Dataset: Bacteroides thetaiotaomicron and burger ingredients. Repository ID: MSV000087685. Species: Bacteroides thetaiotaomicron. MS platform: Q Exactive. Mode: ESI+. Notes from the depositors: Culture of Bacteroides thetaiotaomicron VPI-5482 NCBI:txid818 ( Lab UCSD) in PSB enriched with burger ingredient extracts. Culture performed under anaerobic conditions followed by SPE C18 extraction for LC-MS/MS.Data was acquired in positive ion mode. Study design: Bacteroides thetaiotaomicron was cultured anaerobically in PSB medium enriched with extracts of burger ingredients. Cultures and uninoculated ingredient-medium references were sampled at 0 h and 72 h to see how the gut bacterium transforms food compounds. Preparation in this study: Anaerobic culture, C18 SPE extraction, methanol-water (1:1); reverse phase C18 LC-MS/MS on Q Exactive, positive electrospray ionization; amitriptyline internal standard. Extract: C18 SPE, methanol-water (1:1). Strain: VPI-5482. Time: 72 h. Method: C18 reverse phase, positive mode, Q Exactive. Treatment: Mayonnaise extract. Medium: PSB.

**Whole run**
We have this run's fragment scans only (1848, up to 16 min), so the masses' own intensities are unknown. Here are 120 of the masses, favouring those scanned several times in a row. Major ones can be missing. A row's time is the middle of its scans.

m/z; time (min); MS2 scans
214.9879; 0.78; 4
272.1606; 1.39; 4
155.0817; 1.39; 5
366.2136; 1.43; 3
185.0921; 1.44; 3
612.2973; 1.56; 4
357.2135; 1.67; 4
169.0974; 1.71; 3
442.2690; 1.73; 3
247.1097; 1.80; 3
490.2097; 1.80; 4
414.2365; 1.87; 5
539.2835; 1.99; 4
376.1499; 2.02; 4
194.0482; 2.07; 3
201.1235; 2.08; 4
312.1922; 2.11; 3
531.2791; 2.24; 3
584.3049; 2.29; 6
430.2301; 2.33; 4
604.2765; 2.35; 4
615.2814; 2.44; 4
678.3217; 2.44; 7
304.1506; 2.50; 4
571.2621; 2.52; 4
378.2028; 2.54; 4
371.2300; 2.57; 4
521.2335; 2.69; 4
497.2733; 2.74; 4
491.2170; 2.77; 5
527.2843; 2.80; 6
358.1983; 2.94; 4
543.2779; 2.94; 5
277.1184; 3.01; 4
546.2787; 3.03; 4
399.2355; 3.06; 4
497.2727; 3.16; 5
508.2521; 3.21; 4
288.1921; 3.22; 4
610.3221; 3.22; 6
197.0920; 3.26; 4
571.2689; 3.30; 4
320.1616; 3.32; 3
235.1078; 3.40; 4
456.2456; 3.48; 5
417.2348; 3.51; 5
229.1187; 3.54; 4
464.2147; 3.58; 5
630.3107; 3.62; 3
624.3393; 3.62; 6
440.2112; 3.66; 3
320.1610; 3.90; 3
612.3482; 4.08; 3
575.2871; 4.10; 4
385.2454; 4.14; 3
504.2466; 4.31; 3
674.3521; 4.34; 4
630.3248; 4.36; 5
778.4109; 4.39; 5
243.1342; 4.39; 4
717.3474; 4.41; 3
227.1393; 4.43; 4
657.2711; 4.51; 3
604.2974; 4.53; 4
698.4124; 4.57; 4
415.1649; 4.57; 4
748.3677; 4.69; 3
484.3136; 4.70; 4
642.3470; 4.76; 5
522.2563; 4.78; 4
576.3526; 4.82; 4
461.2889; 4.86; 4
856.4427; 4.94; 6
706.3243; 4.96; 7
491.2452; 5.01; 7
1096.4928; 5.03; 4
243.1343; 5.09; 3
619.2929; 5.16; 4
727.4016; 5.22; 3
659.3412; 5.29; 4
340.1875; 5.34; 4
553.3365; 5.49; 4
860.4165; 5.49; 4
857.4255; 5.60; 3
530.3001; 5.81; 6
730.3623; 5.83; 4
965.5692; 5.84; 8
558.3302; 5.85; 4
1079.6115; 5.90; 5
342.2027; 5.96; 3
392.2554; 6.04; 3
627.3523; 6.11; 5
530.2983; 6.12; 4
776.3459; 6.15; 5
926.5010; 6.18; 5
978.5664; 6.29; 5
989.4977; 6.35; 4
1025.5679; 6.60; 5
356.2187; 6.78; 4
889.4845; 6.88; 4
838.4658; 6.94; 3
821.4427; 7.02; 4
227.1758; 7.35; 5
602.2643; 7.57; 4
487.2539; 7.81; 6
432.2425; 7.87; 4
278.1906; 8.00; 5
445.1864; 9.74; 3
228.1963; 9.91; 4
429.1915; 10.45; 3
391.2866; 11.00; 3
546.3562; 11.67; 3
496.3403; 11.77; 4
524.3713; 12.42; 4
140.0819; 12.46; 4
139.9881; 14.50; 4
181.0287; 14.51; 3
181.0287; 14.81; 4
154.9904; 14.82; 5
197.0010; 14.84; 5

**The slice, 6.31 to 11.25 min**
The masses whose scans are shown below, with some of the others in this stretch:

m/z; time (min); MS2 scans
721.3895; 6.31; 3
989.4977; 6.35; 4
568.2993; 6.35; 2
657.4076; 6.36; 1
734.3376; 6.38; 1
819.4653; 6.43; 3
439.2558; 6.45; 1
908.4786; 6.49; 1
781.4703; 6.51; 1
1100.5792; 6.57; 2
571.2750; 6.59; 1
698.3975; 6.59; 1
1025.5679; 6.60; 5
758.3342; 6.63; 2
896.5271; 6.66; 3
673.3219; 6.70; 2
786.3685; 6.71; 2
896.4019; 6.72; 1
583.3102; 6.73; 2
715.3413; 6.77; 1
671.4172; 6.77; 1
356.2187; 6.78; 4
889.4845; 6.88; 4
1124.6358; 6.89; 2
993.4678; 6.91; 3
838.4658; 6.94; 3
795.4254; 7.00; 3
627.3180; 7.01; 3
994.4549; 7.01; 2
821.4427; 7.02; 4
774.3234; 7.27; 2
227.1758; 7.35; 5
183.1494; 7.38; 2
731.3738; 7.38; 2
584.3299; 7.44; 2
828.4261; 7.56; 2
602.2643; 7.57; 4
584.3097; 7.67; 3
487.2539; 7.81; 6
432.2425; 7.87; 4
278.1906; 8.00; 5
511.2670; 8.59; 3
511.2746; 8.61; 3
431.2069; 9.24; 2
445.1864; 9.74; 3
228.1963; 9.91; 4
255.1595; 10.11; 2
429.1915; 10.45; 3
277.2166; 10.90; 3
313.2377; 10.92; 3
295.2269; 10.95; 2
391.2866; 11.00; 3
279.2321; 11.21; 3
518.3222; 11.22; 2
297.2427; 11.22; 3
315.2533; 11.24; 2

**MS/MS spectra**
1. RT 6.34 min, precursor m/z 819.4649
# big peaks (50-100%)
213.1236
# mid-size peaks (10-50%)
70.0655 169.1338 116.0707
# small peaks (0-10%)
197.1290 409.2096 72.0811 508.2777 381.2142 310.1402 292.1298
Small ions: 169.1338 C9H17N2O+, 116.0707 C5H10NO2+, 70.0655 C4H8N+.

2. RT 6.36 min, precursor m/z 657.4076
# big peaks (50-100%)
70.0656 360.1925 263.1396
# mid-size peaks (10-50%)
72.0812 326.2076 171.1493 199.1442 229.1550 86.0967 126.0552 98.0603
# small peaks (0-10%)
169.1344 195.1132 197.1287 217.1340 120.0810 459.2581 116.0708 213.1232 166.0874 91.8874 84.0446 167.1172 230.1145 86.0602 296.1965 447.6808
Small ions: 171.1493 C9H19N2O+, 169.1344 C9H17N2O+, 126.0552 C6H8NO2+, 120.0810 C8H10N+, 98.0603 C5H8NO+, 86.0967 C5H12N+, 72.0812 C4H10N+, 70.0656 C4H8N+. Tentative formulas, best first: C32H57N4O10+, score 0.15.

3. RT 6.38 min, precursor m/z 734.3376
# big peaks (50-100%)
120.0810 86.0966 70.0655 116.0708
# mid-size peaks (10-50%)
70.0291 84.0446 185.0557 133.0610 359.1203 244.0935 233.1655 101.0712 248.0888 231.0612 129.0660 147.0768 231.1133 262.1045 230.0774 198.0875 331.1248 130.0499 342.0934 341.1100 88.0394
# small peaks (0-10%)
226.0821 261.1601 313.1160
C33H48N7O12+; most likely C33H47N7O12 as [M+H]+. No structure assigned. (p = 0.81).
Assigned peaks:
- 342.0934 C13H16N3O8+
- 341.1100 C13H17N4O7+
- 261.1601 C15H21N2O2+
- 233.1655 C14H21N2O+
- 231.1133 C13H15N2O2+
- 231.0612 C8H11N2O6+
- 230.0774 C8H12N3O5+
- 226.0821 C9H12N3O4+
- 198.0875 C8H12N3O3+
- 185.0557 C7H9N2O4+
- 147.0768 C5H11N2O3+
- 133.0610 C4H9N2O3+
- 130.0499 C5H8NO3+
- 129.0660 C5H9N2O2+
- 120.0810 C8H10N+
- 116.0708 C5H10NO2+
- 101.0712 C4H9N2O+
- 88.0394 C3H6NO2+
- 86.0966 C5H12N+
- 84.0446 C4H6NO+
- 70.0655 C4H8N+
- 70.0291 C3H4NO+

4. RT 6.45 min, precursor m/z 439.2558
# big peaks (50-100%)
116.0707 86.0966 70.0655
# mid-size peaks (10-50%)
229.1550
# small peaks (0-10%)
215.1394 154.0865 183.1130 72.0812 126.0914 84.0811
C21H35N4O6+; most likely C21H34N4O6 as [M+H]+. No structure assigned. (p = 0.77).
Possible structures for C21H34N4O6 [M+H]+ (probability):
- CC(C)CC(NC(=O)C(NC(=O)C1CCC(=O)N1)C(C)C)C(=O)N1CCCC1C(=O)O (in silico), p=6%
- CCC(C)C(NC(=O)C(NC(=O)C1CCC(=O)N1)C(C)C)C(=O)N1CCCC1C(=O)O (in silico), p=5%
- something else, p=89%
Assigned peaks:
- 229.1550 C11H21N2O3+
- 215.1394 C10H19N2O3+
- 183.1130 C9H15N2O2+
- 154.0865 C8H12NO2+
- 126.0914 C7H12NO+
- 116.0707 C5H10NO2+
- 86.0966 C5H12N+
- 72.0812 C4H10N+
- 70.0655 C4H8N+

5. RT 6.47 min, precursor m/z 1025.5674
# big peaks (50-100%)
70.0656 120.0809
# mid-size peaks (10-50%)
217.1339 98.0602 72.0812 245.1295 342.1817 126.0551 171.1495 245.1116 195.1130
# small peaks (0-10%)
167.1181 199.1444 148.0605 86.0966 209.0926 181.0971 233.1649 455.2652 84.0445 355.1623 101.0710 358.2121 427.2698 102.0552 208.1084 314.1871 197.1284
Best ion formula, uncertain: C50H77N10O13+. (p = 0.75).
Assigned peaks:
- 358.2121 C20H28N3O3+
- 342.1817 C19H24N3O3+
- 245.1295 C14H17N2O2+
- 233.1649 C14H21N2O+
- 217.1339 C13H17N2O+
- 209.0926 C10H13N2O3+
- 199.1444 C10H19N2O2+
- 195.1130 C10H15N2O2+
- 181.0971 C9H13N2O2+
- 171.1495 C9H19N2O+
- 167.1181 C9H15N2O+
- 148.0605 C5H10NO4+
- 126.0551 C6H8NO2+
- 120.0809 C8H10N+
- 101.0710 C4H9N2O+
- 98.0602 C5H8NO+
- 86.0966 C5H12N+
- 84.0445 C4H6NO+
- 72.0812 C4H10N+
- 70.0656 C4H8N+

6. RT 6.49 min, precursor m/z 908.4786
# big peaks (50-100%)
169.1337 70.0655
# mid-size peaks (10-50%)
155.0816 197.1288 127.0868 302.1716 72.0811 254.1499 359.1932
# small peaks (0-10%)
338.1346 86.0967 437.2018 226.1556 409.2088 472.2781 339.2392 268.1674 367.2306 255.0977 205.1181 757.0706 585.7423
Small ions: 169.1337 C9H17N2O+, 155.0816 C7H11N2O2+, 127.0868 C6H11N2O+, 86.0967 C5H12N+, 72.0811 C4H10N+, 70.0655 C4H8N+.

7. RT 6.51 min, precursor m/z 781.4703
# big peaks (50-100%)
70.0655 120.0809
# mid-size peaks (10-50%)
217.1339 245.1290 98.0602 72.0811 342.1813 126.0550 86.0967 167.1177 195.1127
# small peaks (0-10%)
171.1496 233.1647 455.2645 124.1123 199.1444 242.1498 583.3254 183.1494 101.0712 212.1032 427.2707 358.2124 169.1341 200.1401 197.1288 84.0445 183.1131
Small ions: 171.1496 C9H19N2O+, 126.0550 C6H8NO2+, 124.1123 C8H14N+, 120.0809 C8H10N+, 101.0712 C4H9N2O+, 98.0602 C5H8NO+, 86.0967 C5H12N+, 72.0811 C4H10N+, 70.0655 C4H8N+.

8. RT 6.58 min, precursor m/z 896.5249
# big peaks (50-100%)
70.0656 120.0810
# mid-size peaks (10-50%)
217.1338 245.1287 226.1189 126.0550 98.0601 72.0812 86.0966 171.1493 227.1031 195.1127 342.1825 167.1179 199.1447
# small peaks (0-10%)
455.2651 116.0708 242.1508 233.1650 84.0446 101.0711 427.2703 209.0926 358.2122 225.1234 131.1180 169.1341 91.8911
Best ion formula, uncertain: C45H70N9O10+. (p = 0.76).
Assigned peaks:
- 358.2122 C20H28N3O3+
- 342.1825 C19H24N3O3+
- 245.1287 C14H17N2O2+
- 242.1508 C11H20N3O3+
- 233.1650 C14H21N2O+
- 227.1031 C10H15N2O4+
- 226.1189 C10H16N3O3+
- 217.1338 C13H17N2O+
- 209.0926 C10H13N2O3+
- 199.1447 C10H19N2O2+
- 195.1127 C10H15N2O2+
- 171.1493 C9H19N2O+
- 167.1179 C9H15N2O+
- 126.0550 C6H8NO2+
- 120.0810 C8H10N+
- 116.0708 C5H10NO2+
- 101.0711 C4H9N2O+
- 98.0601 C5H8NO+
- 86.0966 C5H12N+
- 84.0446 C4H6NO+
- 72.0812 C4H10N+
- 70.0656 C4H8N+

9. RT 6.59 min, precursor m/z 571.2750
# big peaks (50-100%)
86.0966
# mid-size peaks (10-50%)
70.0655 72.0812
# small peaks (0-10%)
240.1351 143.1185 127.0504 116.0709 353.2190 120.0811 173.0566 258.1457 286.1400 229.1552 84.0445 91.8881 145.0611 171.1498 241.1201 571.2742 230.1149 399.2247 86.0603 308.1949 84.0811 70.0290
Small ions: 143.1185 C7H15N2O+, 127.0504 C5H7N2O2+, 86.0966 C5H12N+, 72.0812 C4H10N+, 70.0655 C4H8N+.

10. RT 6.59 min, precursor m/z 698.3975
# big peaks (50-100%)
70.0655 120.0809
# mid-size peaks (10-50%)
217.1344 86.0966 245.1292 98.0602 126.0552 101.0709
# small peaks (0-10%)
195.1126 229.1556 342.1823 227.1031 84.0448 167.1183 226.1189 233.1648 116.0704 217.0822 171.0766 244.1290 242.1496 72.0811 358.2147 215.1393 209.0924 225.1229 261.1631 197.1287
Small ions: 167.1183 C9H15N2O+, 126.0552 C6H8NO2+, 120.0809 C8H10N+, 101.0709 C4H9N2O+, 98.0602 C5H8NO+, 86.0966 C5H12N+, 84.0448 C4H6NO+, 70.0655 C4H8N+. Tentative formulas, best first: C33H56N5O11+, score 0.12.

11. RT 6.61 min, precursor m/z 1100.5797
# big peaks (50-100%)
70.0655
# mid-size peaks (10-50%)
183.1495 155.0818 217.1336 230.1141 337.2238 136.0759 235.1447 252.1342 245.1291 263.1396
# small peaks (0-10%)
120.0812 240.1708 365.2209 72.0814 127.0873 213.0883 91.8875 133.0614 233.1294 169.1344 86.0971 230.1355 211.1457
[M+H]+ of C55H77N11O13; a weak lead is CCC(C)C(NC(=O)C1CCCN1C(=O)CNC(=O)C1CCCN1C(=O)C(Cc1ccccc1)NC(=O)C1CCCN1C(=O)C(Cc1ccc(O)cc1)NC(=O)C(N)C(C)C)C(=O)N1CCCC1C(=O)NC(CC(N)=O)C(=O)O or something close to it. (p = 0.56).
Assigned peaks:
- 365.2209 C19H25N8+
- 263.1396 C14H19N2O3+
- 252.1342 C12H18N3O3+
- 245.1291 C14H17N2O2+
- 240.1708 C12H22N3O2+
- 235.1447 C13H19N2O2+
- 230.1141 C9H16N3O4+
- 217.1336 C13H17N2O+
- 213.0883 C10H9N6+
- 183.1495 C10H19N2O+
- 155.0818 C7H11N2O2+
- 136.0759 C8H10NO+
- 127.0873 C6H11N2O+
- 120.0812 C8H10N+
- 72.0814 C4H10N+
- 70.0655 C4H8N+

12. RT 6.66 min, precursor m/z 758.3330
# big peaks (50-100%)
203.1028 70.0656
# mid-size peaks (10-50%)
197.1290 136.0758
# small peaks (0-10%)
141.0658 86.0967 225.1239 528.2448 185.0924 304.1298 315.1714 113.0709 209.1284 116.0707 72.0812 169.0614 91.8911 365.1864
Small ions: 141.0658 C6H9N2O2+, 136.0758 C8H10NO+, 86.0967 C5H12N+, 70.0656 C4H8N+.

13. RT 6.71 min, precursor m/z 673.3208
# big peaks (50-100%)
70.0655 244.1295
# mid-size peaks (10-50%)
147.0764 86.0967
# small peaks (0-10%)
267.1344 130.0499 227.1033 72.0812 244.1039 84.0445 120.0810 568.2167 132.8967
Small ions: 147.0764 C5H11N2O3+, 130.0499 C5H8NO3+, 86.0967 C5H12N+, 72.0812 C4H10N+, 70.0655 C4H8N+.

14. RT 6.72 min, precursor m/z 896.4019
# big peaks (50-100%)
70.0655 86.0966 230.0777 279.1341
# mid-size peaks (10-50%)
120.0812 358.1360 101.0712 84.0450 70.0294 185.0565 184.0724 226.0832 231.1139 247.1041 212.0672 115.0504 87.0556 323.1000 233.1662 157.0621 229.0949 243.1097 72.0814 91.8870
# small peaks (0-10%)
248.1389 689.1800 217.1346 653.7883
Small ions: 120.0812 C8H10N+, 115.0504 C4H7N2O2+, 101.0712 C4H9N2O+, 87.0556 C3H7N2O+, 86.0966 C5H12N+, 84.0450 C4H6NO+, 72.0814 C4H10N+, 70.0655 C4H8N+, 70.0294 C3H4NO+.

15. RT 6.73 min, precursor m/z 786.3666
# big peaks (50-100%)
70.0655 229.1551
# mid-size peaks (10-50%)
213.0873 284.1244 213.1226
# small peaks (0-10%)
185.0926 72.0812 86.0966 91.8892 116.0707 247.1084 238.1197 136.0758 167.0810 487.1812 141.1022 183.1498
Best ion formula, uncertain: C37H52N7O12+. (p = 0.88).
Assigned peaks:
- 284.1244 C12H18N3O5+
- 229.1551 C11H21N2O3+
- 213.1226 C8H15N5O2+•
- 213.0873 C9H13N2O4+
- 185.0926 C8H13N2O3+
- 116.0707 C5H10NO2+
- 86.0966 C5H12N+
- 72.0812 C4H10N+
- 70.0655 C4H8N+

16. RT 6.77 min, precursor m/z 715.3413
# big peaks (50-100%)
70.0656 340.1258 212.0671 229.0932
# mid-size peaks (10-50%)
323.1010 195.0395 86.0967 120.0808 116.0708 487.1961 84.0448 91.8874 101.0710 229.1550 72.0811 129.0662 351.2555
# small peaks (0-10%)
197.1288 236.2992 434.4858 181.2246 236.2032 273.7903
Small ions: 129.0662 C5H9N2O2+, 120.0808 C8H10N+, 116.0708 C5H10NO2+, 101.0710 C4H9N2O+, 86.0967 C5H12N+, 84.0448 C4H6NO+, 72.0811 C4H10N+, 70.0656 C4H8N+.

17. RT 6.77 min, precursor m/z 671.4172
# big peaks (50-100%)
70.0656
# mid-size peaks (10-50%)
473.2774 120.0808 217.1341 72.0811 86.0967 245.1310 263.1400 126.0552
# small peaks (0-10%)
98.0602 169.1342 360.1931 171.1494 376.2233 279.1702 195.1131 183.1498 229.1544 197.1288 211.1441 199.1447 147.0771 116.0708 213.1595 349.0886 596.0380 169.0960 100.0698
[M+H]+ of C35H54N6O7; a weak lead is CC(C)CC(NC(=O)C(Cc1ccccc1)NC(=O)C1CCCN1C(=O)C1CCCN1C(=O)C(NC(=O)C(N)C(C)C)C(C)C)C(=O)O or something close to it. (p = 0.59).
Assigned peaks:
- 473.2774 C25H37N4O5+
- 376.2233 C20H30N3O4+
- 360.1931 C19H26N3O4+
- 279.1702 C15H23N2O3+
- 263.1400 C14H19N2O3+
- 229.1544 C11H21N2O3+
- 217.1341 C13H17N2O+
- 211.1441 C11H19N2O2+
- 197.1288 C10H17N2O2+
- 195.1131 C10H15N2O2+
- 183.1498 C10H19N2O+
- 171.1494 C9H19N2O+
- 169.1342 C9H17N2O+
- 126.0552 C6H8NO2+
- 120.0808 C8H10N+
- 98.0602 C5H8NO+
- 86.0967 C5H12N+
- 72.0811 C4H10N+
- 70.0656 C4H8N+

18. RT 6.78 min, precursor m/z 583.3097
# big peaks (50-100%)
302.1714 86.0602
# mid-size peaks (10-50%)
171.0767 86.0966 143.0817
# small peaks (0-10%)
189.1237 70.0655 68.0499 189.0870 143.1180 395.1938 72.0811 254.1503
Best ion formula, uncertain: C26H43N6O9+. (p = 0.80).
Assigned peaks:
- 302.1714 C13H24N3O5+
- 189.1237 C8H17N2O3+
- 171.0767 C7H11N2O3+
- 143.0817 C6H11N2O2+
- 86.0966 C5H12N+
- 86.0602 C4H8NO+
- 70.0655 C4H8N+
- 68.0499 C4H6N+

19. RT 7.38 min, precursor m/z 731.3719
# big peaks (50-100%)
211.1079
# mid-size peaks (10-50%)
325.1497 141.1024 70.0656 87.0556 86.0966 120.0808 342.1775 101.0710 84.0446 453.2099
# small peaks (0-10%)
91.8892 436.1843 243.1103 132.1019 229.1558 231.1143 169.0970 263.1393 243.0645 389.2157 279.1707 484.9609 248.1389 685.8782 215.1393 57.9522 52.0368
Small ions: 141.1024 C7H13N2O+, 132.1019 C6H14NO2+, 120.0808 C8H10N+, 101.0710 C4H9N2O+, 87.0556 C3H7N2O+, 86.0966 C5H12N+, 84.0446 C4H6NO+, 70.0656 C4H8N+.

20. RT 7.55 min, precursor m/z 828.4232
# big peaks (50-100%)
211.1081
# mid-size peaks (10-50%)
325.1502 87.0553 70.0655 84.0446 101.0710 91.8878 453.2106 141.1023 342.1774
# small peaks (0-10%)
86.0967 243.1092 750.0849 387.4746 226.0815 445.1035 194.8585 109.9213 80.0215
Small ions: 141.1023 C7H13N2O+, 101.0710 C4H9N2O+, 87.0553 C3H7N2O+, 86.0967 C5H12N+, 84.0446 C4H6NO+, 70.0655 C4H8N+.

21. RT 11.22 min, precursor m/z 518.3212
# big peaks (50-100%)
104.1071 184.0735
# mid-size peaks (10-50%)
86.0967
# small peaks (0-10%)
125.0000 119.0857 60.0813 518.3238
Small ions: 104.1071 C5H14NO+, 86.0967 C5H12N+. Tentative formulas, best first: C24H50NNaO7P+, score 0.32.

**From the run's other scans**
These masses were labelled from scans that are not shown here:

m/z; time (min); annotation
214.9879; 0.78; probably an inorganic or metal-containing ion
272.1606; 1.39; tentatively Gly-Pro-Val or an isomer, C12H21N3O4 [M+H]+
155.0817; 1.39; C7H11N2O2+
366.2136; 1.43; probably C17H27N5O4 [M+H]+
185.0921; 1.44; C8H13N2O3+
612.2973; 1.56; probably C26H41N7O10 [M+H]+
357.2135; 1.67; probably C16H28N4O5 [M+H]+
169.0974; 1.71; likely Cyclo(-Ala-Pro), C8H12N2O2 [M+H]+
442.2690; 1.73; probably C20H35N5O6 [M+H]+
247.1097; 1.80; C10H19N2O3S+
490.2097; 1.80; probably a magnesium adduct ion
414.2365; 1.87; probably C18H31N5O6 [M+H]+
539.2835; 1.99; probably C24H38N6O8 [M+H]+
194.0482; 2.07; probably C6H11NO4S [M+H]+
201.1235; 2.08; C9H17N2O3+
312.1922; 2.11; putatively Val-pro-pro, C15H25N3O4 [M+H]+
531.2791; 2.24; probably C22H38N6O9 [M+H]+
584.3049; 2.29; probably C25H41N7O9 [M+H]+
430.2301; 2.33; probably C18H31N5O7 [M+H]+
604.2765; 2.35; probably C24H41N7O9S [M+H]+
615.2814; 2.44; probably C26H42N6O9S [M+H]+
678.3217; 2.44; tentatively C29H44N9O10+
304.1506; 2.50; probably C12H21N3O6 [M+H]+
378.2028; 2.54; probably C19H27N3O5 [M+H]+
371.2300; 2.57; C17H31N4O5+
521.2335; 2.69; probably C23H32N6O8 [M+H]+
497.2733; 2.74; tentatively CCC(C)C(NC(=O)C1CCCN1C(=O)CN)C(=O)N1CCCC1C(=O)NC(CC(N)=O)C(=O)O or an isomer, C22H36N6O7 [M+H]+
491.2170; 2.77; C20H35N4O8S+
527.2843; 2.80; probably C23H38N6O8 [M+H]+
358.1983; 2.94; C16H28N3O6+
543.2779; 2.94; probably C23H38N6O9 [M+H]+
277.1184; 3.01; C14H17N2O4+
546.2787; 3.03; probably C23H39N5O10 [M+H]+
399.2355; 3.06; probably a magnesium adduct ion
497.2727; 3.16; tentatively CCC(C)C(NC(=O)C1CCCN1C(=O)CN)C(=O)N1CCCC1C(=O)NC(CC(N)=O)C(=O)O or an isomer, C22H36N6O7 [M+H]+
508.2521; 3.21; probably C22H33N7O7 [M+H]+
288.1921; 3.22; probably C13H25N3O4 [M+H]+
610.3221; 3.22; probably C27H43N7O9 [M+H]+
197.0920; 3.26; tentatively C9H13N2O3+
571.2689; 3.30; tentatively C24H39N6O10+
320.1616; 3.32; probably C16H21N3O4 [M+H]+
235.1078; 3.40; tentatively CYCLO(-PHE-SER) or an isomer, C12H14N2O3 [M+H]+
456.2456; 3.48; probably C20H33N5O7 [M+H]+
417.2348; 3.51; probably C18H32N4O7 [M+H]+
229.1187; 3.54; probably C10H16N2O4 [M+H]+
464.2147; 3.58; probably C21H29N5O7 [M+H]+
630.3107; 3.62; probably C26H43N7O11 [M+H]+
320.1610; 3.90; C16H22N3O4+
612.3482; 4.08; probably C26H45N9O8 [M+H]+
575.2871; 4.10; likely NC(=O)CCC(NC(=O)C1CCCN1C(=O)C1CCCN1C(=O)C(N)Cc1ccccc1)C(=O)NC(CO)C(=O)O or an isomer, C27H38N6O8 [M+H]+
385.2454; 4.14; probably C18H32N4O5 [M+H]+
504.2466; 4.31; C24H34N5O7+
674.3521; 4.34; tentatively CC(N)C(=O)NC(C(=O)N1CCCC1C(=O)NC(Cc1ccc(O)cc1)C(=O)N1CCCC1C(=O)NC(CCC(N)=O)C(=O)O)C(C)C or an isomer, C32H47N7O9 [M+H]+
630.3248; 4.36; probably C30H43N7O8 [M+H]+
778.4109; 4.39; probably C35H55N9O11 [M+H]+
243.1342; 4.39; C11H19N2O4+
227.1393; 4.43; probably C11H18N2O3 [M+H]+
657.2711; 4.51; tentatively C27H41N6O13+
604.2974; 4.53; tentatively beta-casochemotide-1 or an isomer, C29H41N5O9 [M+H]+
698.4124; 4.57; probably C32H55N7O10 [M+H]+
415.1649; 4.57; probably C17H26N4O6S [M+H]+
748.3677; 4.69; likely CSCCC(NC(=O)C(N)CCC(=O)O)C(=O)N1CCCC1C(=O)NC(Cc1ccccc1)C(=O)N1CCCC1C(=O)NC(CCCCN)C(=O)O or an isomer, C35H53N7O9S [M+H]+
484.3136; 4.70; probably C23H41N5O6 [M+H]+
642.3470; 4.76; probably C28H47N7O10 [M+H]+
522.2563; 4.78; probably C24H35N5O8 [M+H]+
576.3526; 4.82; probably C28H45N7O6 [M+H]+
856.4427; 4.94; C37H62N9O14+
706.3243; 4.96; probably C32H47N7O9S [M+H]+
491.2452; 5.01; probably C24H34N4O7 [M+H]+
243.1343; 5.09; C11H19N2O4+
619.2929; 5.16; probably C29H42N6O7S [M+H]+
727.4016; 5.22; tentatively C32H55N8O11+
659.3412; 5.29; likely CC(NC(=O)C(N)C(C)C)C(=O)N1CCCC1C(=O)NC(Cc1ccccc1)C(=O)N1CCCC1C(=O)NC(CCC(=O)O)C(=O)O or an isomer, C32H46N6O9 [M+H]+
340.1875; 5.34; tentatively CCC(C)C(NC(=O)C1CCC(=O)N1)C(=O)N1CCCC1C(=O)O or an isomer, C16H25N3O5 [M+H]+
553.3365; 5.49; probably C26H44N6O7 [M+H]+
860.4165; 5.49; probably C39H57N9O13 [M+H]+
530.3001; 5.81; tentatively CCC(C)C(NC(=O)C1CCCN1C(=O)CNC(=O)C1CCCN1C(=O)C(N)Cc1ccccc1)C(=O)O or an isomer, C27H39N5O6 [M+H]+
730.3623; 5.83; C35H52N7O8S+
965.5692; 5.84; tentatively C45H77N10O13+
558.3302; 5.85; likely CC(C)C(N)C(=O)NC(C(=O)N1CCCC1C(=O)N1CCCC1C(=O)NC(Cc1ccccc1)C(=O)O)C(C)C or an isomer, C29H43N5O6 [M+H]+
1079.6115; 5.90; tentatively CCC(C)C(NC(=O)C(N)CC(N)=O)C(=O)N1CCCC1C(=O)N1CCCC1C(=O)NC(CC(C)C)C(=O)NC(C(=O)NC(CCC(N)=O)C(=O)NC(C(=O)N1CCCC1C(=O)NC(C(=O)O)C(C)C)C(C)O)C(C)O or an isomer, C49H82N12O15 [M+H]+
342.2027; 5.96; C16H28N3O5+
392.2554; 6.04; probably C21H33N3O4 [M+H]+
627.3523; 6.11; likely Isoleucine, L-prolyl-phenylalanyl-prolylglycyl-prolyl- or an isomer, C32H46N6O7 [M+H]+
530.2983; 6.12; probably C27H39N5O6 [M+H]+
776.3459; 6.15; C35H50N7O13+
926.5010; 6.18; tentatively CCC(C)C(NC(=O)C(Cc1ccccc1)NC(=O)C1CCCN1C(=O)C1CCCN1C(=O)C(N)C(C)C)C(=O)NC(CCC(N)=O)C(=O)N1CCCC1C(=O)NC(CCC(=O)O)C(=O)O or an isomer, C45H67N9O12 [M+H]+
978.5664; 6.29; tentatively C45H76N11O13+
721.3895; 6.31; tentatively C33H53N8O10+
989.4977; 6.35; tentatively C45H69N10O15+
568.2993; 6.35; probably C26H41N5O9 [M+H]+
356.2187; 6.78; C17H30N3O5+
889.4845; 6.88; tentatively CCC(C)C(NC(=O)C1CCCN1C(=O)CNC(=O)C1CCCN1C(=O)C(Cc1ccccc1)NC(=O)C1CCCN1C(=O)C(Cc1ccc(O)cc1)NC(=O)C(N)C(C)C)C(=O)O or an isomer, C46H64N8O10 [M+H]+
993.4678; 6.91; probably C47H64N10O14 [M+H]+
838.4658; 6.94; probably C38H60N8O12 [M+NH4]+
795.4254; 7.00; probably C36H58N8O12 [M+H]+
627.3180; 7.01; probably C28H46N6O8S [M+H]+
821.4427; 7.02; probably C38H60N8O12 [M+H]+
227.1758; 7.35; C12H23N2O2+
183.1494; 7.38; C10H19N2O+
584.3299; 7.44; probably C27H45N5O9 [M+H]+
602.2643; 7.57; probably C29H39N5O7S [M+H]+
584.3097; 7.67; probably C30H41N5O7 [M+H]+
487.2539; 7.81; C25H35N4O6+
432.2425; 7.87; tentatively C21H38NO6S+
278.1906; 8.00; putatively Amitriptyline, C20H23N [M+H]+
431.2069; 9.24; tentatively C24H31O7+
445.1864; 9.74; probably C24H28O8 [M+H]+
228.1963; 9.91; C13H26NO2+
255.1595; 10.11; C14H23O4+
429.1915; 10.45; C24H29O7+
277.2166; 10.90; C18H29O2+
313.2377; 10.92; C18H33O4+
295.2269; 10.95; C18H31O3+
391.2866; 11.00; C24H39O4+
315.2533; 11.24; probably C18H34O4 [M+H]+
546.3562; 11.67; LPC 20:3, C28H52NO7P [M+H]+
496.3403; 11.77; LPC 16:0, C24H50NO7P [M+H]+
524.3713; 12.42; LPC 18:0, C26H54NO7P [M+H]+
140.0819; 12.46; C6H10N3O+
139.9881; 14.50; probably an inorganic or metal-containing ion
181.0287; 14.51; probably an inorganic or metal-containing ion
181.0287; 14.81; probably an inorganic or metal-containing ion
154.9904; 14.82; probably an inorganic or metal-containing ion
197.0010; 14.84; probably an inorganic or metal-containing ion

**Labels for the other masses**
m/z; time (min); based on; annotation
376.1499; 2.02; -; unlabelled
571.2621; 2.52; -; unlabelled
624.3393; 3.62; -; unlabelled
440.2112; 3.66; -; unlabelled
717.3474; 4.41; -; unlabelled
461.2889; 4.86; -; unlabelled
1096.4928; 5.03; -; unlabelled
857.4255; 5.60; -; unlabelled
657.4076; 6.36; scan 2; unlabelled
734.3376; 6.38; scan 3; probably C33H47N7O12 [M+H]+
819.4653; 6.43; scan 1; unlabelled
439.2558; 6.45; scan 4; probably C21H34N4O6 [M+H]+
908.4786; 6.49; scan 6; unlabelled
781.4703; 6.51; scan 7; unlabelled
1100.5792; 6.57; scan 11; tentatively CCC(C)C(NC(=O)C1CCCN1C(=O)CNC(=O)C1CCCN1C(=O)C(Cc1ccccc1)NC(=O)C1CCCN1C(=O)C(Cc1ccc(O)cc1)NC(=O)C(N)C(C)C)C(=O)N1CCCC1C(=O)NC(CC(N)=O)C(=O)O or an isomer, C55H77N11O13 [M+H]+
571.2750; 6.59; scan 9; unlabelled
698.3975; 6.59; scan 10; unlabelled
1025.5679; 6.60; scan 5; tentatively C50H77N10O13+
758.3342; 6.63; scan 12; unlabelled
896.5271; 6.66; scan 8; tentatively C45H70N9O10+
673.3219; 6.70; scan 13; unlabelled
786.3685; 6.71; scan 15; tentatively C37H52N7O12+
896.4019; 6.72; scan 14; unlabelled
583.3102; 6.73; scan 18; tentatively C26H43N6O9+
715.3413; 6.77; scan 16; unlabelled
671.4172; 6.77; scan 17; tentatively CC(C)CC(NC(=O)C(Cc1ccccc1)NC(=O)C1CCCN1C(=O)C1CCCN1C(=O)C(NC(=O)C(N)C(C)C)C(C)C)C(=O)O or an isomer, C35H54N6O7 [M+H]+
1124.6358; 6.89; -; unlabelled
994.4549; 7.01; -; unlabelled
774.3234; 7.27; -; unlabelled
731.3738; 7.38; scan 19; unlabelled
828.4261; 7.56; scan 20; unlabelled
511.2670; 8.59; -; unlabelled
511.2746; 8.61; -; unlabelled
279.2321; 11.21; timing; probably [M+H-2H2O]+ of the molecule that gives 315.2533 (C18H34O4)
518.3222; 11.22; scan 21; unlabelled
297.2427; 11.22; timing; probably [M+H-H2O]+ of the molecule that gives 315.2533 (C18H34O4)

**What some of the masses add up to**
- At 11.24 min, 3 masses probably come from one molecule, C18H34O4: 315.2533 [M+H]+, 297.2427 [M+H-H2O]+ and 279.2321 [M+H-2H2O]+.